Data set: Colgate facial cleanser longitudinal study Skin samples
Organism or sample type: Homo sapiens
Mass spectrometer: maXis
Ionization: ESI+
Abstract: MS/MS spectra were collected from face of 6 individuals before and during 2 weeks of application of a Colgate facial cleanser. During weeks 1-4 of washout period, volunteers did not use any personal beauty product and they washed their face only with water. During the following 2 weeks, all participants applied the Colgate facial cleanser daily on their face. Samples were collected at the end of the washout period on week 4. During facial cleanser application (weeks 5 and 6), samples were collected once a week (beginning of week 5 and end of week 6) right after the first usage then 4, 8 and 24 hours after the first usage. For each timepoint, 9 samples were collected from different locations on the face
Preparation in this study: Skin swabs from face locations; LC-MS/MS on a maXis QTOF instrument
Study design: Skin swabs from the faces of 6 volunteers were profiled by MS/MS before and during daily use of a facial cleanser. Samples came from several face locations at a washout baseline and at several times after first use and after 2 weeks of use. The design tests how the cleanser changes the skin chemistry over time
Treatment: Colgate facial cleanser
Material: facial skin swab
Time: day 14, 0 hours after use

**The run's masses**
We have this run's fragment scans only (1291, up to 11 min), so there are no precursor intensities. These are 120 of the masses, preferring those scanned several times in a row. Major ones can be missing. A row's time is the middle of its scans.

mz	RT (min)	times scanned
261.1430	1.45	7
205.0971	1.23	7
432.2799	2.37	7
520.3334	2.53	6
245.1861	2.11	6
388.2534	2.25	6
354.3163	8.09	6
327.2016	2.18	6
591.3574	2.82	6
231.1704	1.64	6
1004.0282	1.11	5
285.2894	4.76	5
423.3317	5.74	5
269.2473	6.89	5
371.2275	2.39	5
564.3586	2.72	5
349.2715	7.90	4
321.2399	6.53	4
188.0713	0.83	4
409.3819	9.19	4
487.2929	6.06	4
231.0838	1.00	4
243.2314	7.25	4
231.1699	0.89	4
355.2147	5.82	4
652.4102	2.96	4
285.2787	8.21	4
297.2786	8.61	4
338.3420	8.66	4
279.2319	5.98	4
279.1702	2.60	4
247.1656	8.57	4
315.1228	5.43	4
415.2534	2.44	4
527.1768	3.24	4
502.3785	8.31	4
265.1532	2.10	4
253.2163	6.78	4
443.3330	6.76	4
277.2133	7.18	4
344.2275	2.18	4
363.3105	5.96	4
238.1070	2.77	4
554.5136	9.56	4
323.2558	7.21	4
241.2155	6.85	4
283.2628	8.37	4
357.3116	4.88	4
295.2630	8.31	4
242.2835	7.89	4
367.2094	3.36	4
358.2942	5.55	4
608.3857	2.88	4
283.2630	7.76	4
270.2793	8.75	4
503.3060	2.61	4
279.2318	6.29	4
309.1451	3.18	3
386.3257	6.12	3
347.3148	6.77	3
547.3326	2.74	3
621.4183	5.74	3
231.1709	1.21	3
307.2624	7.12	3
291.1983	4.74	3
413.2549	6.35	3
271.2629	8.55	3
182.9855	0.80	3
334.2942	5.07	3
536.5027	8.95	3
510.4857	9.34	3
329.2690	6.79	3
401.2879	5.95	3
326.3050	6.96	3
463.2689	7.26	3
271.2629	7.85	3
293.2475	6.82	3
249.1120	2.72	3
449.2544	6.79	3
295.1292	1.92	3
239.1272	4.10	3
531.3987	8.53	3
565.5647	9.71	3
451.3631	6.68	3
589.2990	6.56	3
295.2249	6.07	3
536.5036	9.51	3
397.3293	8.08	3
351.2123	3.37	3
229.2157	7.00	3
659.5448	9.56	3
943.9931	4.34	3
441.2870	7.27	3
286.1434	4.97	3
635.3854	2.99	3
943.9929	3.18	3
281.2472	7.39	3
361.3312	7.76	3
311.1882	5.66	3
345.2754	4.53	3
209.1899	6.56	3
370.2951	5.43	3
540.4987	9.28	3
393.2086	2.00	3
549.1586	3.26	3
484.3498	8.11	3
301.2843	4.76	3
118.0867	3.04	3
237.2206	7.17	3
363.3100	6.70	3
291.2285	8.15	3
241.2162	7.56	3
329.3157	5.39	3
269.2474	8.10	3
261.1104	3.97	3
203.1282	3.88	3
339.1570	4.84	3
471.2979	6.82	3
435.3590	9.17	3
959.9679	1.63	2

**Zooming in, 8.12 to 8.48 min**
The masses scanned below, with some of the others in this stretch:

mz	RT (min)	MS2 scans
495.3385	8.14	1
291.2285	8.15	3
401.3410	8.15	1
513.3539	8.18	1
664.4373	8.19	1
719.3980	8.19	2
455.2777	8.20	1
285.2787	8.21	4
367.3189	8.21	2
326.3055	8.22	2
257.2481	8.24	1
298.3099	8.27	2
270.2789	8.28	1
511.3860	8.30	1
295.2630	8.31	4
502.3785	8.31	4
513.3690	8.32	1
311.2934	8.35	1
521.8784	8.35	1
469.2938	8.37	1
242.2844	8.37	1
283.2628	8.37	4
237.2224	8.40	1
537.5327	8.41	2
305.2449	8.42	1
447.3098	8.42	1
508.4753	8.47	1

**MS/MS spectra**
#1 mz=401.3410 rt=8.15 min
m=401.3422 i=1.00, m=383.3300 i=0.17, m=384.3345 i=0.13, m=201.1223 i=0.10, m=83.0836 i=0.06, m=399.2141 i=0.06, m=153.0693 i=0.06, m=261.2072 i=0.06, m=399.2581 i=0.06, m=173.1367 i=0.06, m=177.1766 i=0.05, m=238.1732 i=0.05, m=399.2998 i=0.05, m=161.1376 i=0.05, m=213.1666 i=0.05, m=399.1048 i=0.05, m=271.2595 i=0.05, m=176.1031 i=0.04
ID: Ion formula C27H45O2+; adduct and structure open.

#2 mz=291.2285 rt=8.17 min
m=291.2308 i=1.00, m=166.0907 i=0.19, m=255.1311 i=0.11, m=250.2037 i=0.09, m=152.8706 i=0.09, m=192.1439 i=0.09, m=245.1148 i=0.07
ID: Ion formula C17H32NaO2+; adduct and structure open. Another ion of the same compound would help confirm this.

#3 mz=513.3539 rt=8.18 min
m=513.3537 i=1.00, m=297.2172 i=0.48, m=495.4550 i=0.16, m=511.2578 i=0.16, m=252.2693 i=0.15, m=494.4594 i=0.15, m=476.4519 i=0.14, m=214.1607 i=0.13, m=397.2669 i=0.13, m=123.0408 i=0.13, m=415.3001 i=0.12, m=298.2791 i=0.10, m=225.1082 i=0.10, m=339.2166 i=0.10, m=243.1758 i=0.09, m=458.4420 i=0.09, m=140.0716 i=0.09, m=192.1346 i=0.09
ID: Ion formula probably C32H49O5+. This scan alone may not settle the call. Much of the strong signal is not assigned to this ion.

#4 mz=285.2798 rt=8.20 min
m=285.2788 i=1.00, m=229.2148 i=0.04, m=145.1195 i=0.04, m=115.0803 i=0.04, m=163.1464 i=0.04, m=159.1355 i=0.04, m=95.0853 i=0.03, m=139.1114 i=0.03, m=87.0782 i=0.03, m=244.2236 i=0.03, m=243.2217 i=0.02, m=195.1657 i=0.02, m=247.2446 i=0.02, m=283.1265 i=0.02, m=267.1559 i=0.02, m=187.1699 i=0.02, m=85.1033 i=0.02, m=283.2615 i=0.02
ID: Ion formula probably C18H37O2+.

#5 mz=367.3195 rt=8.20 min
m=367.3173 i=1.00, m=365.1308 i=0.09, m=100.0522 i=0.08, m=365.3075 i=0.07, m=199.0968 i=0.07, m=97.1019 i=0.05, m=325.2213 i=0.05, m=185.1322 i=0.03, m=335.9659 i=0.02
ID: Ion formula probably C21H44NaO3+. Another ion of the same compound would help confirm this.

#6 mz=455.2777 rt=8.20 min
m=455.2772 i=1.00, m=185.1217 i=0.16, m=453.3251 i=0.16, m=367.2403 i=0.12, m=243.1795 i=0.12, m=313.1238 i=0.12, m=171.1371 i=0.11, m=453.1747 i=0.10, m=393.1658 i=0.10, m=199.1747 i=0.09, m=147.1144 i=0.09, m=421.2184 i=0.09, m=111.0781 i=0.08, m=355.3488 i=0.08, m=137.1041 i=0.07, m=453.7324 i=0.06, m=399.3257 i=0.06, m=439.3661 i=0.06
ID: Ion formula probably C26H40NaO5+. Another ion of the same compound would help confirm this.

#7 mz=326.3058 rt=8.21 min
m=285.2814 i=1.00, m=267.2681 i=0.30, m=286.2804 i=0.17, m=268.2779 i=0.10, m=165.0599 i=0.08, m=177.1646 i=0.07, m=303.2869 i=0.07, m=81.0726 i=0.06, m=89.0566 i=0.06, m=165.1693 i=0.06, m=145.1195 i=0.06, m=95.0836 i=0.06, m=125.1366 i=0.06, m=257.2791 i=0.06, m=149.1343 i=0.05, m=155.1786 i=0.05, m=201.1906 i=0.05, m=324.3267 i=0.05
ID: Ion formula probably C20H40NO2+.

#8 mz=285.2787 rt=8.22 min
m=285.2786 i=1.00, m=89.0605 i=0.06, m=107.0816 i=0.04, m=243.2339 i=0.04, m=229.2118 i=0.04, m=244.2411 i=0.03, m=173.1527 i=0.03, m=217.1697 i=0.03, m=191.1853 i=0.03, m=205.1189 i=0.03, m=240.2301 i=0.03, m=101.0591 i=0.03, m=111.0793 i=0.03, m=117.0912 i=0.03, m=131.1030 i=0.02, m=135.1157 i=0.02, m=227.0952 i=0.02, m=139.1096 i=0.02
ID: Ion formula probably C18H37O2+.

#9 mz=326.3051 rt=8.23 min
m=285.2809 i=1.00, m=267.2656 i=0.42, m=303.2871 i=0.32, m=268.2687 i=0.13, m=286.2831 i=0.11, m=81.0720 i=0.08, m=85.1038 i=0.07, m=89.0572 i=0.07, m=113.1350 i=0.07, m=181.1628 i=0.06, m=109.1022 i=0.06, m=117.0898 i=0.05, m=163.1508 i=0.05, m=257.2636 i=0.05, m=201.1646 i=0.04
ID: Ion formula C20H40NO2+; adduct and structure open. This scan alone may not settle the call.

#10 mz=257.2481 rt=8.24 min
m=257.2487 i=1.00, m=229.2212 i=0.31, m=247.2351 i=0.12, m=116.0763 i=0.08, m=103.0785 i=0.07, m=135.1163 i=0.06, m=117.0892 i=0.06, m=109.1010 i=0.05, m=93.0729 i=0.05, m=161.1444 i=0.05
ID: Ion formula probably C16H33O2+.

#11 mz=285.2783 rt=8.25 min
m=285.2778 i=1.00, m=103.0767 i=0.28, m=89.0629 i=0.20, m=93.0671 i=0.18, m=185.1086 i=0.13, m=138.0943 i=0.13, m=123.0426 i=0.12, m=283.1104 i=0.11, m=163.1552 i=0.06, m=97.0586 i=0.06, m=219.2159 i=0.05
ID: Ion formula C18H37O2+; adduct and structure open.

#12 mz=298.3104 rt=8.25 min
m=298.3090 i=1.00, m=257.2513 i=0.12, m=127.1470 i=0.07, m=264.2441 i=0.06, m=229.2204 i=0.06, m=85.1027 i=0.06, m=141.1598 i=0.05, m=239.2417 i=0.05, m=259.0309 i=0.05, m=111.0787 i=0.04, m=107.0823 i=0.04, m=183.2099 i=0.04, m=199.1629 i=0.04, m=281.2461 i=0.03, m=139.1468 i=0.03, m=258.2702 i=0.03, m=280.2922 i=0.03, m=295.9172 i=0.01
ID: Ion formula C19H40NO+; adduct and structure open.

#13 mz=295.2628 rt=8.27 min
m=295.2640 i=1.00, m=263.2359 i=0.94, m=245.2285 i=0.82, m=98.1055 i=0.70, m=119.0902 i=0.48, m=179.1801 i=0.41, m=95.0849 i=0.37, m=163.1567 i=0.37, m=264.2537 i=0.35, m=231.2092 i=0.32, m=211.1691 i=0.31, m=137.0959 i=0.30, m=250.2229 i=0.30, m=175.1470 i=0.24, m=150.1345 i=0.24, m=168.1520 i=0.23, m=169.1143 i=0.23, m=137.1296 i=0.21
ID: Probably FA 18:2 methyl ester, C19H34O2, as [M+H]+.

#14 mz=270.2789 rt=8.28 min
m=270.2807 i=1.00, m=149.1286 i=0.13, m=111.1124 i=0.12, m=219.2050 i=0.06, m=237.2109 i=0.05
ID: Ion formula probably C17H36NO+.

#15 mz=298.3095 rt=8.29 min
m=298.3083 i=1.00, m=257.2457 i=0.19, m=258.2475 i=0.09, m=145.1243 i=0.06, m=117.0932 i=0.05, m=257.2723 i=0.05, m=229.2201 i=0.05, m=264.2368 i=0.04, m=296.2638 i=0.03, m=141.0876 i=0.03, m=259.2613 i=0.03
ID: C19H40NO+; most likely C19H39NO as [M+H]+. No structure assigned.

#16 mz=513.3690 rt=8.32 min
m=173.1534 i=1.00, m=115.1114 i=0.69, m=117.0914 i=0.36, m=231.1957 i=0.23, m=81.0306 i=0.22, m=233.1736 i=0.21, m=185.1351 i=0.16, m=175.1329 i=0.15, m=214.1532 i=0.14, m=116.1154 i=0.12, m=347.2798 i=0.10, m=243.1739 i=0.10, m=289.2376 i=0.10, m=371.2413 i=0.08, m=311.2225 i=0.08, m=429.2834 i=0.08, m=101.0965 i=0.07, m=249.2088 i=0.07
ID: Candidate ion formulas, none certain: C31H49N2O4+, score 0.16. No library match.

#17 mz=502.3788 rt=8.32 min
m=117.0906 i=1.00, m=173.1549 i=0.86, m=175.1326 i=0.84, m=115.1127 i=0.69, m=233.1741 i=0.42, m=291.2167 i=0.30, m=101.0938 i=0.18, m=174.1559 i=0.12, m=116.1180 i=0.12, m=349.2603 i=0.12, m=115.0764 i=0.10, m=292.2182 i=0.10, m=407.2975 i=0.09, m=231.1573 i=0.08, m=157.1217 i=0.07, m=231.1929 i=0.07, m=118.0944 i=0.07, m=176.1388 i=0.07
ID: Low-mass fragments fit 115.1127 C7H15O+, 115.0764 C6H11O2+. No confident formula. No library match.

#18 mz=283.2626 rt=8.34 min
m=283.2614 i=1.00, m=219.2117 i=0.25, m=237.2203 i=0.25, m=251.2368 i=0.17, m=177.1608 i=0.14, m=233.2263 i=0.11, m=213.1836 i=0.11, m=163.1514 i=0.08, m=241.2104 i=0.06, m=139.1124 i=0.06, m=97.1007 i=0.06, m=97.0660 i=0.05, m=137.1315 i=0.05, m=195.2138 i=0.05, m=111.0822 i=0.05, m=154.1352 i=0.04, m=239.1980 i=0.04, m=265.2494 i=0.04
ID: C18H35O2+; most likely C18H34O2 as [M+H]+. No structure assigned.
Peak formulas, by exact mass:
- m/z 97.1007 C7H13+ (C11H22O2 lost)
- m/z 137.1315 C10H17+ (C8H18O2 lost)
- m/z 139.1124 C9H15O+ (C9H20O lost)
- m/z 213.1836 C13H25O2+ (C5H10 lost)
- m/z 219.2117 C16H27+
- m/z 233.2263 C17H29+
- m/z 237.2203 C16H29O+ (C2H6O lost)
- m/z 251.2368 C17H31O+ (CH4O lost)
- m/z 283.2614 precursor

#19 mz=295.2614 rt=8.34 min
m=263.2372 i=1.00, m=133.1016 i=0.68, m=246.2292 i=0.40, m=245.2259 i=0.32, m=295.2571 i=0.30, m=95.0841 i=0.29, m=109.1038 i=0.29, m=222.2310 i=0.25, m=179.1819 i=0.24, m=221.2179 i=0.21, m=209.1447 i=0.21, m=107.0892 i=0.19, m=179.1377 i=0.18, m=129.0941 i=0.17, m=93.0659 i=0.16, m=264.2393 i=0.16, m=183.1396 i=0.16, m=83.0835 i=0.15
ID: Ion formula probably C19H35O2+.

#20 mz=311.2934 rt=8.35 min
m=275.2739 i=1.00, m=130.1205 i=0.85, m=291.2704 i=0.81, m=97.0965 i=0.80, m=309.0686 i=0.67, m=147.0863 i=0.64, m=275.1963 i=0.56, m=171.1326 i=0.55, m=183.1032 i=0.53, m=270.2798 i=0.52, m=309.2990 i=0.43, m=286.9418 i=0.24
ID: Ion formula probably C20H39O2+. Much of the strong signal is not assigned to this ion.

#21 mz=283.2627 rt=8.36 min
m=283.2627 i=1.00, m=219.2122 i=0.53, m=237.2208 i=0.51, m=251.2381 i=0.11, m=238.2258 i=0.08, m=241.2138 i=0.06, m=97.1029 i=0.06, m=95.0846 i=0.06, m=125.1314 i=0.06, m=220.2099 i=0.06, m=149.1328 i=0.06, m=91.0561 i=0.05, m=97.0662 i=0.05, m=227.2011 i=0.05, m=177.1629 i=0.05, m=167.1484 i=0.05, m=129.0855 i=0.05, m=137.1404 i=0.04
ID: C18H35O2+; most likely C18H34O2 as [M+H]+. No structure assigned. Likely class: Fatty Acyls.
Peak formulas, by exact mass:
- m/z 95.0846 C7H11+ (C11H24O2 lost)
- m/z 125.1314 C9H17+ (C9H18O2 lost)
- m/z 149.1328 C11H17+
- m/z 219.2122 C16H27+
- m/z 227.2011 C14H27O2+ (C4H8 lost)
- m/z 237.2208 C16H29O+ (C2H6O lost)
- m/z 251.2381 C17H31O+ (CH4O lost)
- m/z 283.2627 precursor

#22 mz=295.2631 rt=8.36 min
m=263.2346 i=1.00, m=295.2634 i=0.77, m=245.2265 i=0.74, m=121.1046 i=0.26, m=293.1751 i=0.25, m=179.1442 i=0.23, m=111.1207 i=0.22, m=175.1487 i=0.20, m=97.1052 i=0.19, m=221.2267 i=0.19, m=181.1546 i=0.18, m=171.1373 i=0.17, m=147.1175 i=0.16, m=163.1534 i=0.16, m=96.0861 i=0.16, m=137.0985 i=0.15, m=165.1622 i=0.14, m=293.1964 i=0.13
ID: C19H35O2+; most likely C19H34O2 as [M+H]+. No structure assigned. Likely class: Fatty Acyls.
Peak formulas, by exact mass:
- m/z 147.1175 C11H15+
- m/z 165.1622 C12H21+ (C7H14O2 lost)
- m/z 171.1373 C10H19O2+ (C9H16 lost)
- m/z 179.1442 C12H19O+ (C7H16O lost)
- m/z 221.2267 C16H29+ (C3H6O2 lost)
- m/z 245.2265 C18H29+
- m/z 263.2346 C18H31O+ (CH4O lost)
- m/z 295.2634 precursor

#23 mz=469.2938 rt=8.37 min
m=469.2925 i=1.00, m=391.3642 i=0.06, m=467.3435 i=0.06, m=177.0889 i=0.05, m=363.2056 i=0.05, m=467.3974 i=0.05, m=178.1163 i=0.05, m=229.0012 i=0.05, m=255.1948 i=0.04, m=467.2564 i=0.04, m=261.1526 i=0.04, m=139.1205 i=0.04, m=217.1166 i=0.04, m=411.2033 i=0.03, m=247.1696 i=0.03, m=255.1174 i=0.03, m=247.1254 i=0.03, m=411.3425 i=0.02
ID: Ion formula probably C27H42NaO5+. Another ion of the same compound would help confirm this.

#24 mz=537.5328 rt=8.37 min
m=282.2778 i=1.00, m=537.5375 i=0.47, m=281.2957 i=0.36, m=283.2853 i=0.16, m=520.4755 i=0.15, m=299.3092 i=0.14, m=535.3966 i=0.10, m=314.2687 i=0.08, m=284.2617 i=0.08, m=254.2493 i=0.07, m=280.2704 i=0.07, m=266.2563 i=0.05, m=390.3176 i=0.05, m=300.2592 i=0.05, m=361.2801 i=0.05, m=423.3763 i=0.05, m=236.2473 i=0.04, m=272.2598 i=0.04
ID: C34H69N2O2+; most likely C34H68N2O2 as [M+H]+. No structure assigned. This scan alone may not settle the call.
Peak formulas, by exact mass:
- m/z 254.2493 C16H32NO+
- m/z 272.2598 C16H34NO2+
- m/z 281.2957 C18H37N2+
- m/z 282.2778 C18H36NO+
- m/z 537.5375 precursor
Ranked candidates for C34H68N2O2 [M+H]+:
- 15% N-[2-(hexadecanoylamino)ethyl]hexadecanamide, CCCCCCCCCCCCCCCC(=O)NCCNC(=O)CCCCCCCCCCCCCCC
- 3% 2-hexyl-N-[2-(2-hexyldecanoylamino)ethyl]decanamide, CCCCCCCCC(CCCCCC)C(=O)NCCNC(=O)C(CCCCCC)CCCCCCCC
- 82% something else

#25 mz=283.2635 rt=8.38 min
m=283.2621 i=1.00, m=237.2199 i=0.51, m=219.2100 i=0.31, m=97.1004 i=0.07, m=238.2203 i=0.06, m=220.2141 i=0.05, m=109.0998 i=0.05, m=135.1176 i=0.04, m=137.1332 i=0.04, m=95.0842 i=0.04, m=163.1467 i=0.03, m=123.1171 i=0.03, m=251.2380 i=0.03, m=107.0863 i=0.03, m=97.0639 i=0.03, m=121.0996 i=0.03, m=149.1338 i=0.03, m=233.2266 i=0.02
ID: C18H35O2+; most likely C18H34O2 as [M+H]+. No structure assigned. Likely class: Fatty Acyls.
Peak formulas, by exact mass:
- m/z 95.0842 C7H11+ (C11H24O2 lost)
- m/z 97.0639 C6H9O+ (C12H26O lost)
- m/z 97.1004 C7H13+ (C11H22O2 lost)
- m/z 107.0863 C8H11+
- m/z 109.0998 C8H13+ (C10H22O2 lost)
- m/z 121.0996 C9H13+
- m/z 123.1171 C9H15+ (C9H20O2 lost)
- m/z 135.1176 C10H15+
- m/z 137.1332 C10H17+ (C8H18O2 lost)
- m/z 219.2100 C16H27+
- m/z 233.2266 C17H29+
- m/z 237.2199 C16H29O+ (C2H6O lost)
- m/z 251.2380 C17H31O+ (CH4O lost)
- m/z 283.2621 precursor

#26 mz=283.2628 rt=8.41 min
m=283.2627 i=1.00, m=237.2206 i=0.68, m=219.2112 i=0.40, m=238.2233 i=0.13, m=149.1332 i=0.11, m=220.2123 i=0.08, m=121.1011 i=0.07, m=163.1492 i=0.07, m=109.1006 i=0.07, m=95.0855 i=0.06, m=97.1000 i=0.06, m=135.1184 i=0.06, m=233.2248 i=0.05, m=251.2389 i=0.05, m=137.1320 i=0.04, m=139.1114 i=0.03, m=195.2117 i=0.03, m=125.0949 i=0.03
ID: C18H35O2+; most likely C18H34O2 as [M+H]+. No structure assigned. Likely class: Fatty Acyls.
Peak formulas, by exact mass:
- m/z 95.0855 C7H11+ (C11H24O2 lost)
- m/z 97.1000 C7H13+ (C11H22O2 lost)
- m/z 109.1006 C8H13+ (C10H22O2 lost)
- m/z 121.1011 C9H13+
- m/z 125.0949 C8H13O+ (C10H22O lost)
- m/z 137.1320 C10H17+ (C8H18O2 lost)
- m/z 139.1114 C9H15O+ (C9H20O lost)
- m/z 149.1332 C11H17+
- m/z 195.2117 C14H27+ (C4H8O2 lost)
- m/z 219.2112 C16H27+
- m/z 233.2248 C17H29+
- m/z 237.2206 C16H29O+ (C2H6O lost)
- m/z 283.2627 precursor

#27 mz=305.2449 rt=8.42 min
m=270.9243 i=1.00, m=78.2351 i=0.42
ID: Appears at about the same time as scan 18, and together they fit one molecule, C18H34O2, as [M+H]+ there and [M+Na]+ here. Without that clue: Ion formula C20H33O2+; adduct and structure open. This scan alone may not settle the call.

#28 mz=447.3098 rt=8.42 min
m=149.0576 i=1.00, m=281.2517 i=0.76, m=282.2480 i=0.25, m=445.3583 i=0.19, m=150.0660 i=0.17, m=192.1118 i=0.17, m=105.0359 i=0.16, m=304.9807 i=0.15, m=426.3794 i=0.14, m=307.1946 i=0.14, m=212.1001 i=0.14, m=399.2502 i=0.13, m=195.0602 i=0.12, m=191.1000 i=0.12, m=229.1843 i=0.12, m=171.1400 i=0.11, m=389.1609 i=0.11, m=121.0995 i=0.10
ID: Ion formula C27H43O5+; adduct and structure open. This scan alone may not settle the call. Much of the strong signal is not assigned to this ion.

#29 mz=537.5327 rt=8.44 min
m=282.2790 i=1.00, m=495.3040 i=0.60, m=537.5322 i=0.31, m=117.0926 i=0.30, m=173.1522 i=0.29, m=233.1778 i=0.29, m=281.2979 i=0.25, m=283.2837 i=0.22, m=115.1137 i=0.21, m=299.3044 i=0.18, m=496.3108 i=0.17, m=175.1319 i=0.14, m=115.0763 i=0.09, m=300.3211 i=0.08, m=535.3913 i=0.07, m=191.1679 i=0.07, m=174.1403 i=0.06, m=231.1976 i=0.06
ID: Ion formula probably C34H69N2O2+. This scan alone may not settle the call.

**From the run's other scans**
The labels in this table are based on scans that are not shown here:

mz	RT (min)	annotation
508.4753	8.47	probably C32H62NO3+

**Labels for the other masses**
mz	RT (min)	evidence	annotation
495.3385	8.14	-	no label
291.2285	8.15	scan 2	probably C17H32NaO2+
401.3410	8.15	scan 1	probably C27H45O2+
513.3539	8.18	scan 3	tentatively C32H49O5+ (the spectrum may be mixed)
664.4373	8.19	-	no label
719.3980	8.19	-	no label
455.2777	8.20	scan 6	tentatively C26H40NaO5+
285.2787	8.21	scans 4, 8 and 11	tentatively C18H37O2+
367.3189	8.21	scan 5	tentatively C21H44NaO3+
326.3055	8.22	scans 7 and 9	tentatively C20H40NO2+
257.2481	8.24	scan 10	tentatively C16H33O2+
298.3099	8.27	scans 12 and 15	probably C19H39NO [M+H]+
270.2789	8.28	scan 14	tentatively C17H36NO+
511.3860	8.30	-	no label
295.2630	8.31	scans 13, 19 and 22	likely FA 18:2 methyl ester, C19H34O2 [M+H]+
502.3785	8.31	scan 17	no label
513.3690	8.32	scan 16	no label
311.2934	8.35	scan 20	tentatively C20H39O2+ (the spectrum may be mixed)
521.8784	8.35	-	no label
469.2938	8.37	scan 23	tentatively C27H42NaO5+
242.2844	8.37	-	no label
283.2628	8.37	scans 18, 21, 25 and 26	probably C18H34O2 [M+H]+
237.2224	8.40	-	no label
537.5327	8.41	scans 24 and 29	probably C34H68N2O2 [M+H]+
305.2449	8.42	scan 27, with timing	probably C20H33O2+, though it may just be [M+Na]+ of the molecule that gives 283.2628 (C18H34O2)
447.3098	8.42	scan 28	probably C27H43O5+ (the spectrum may be mixed)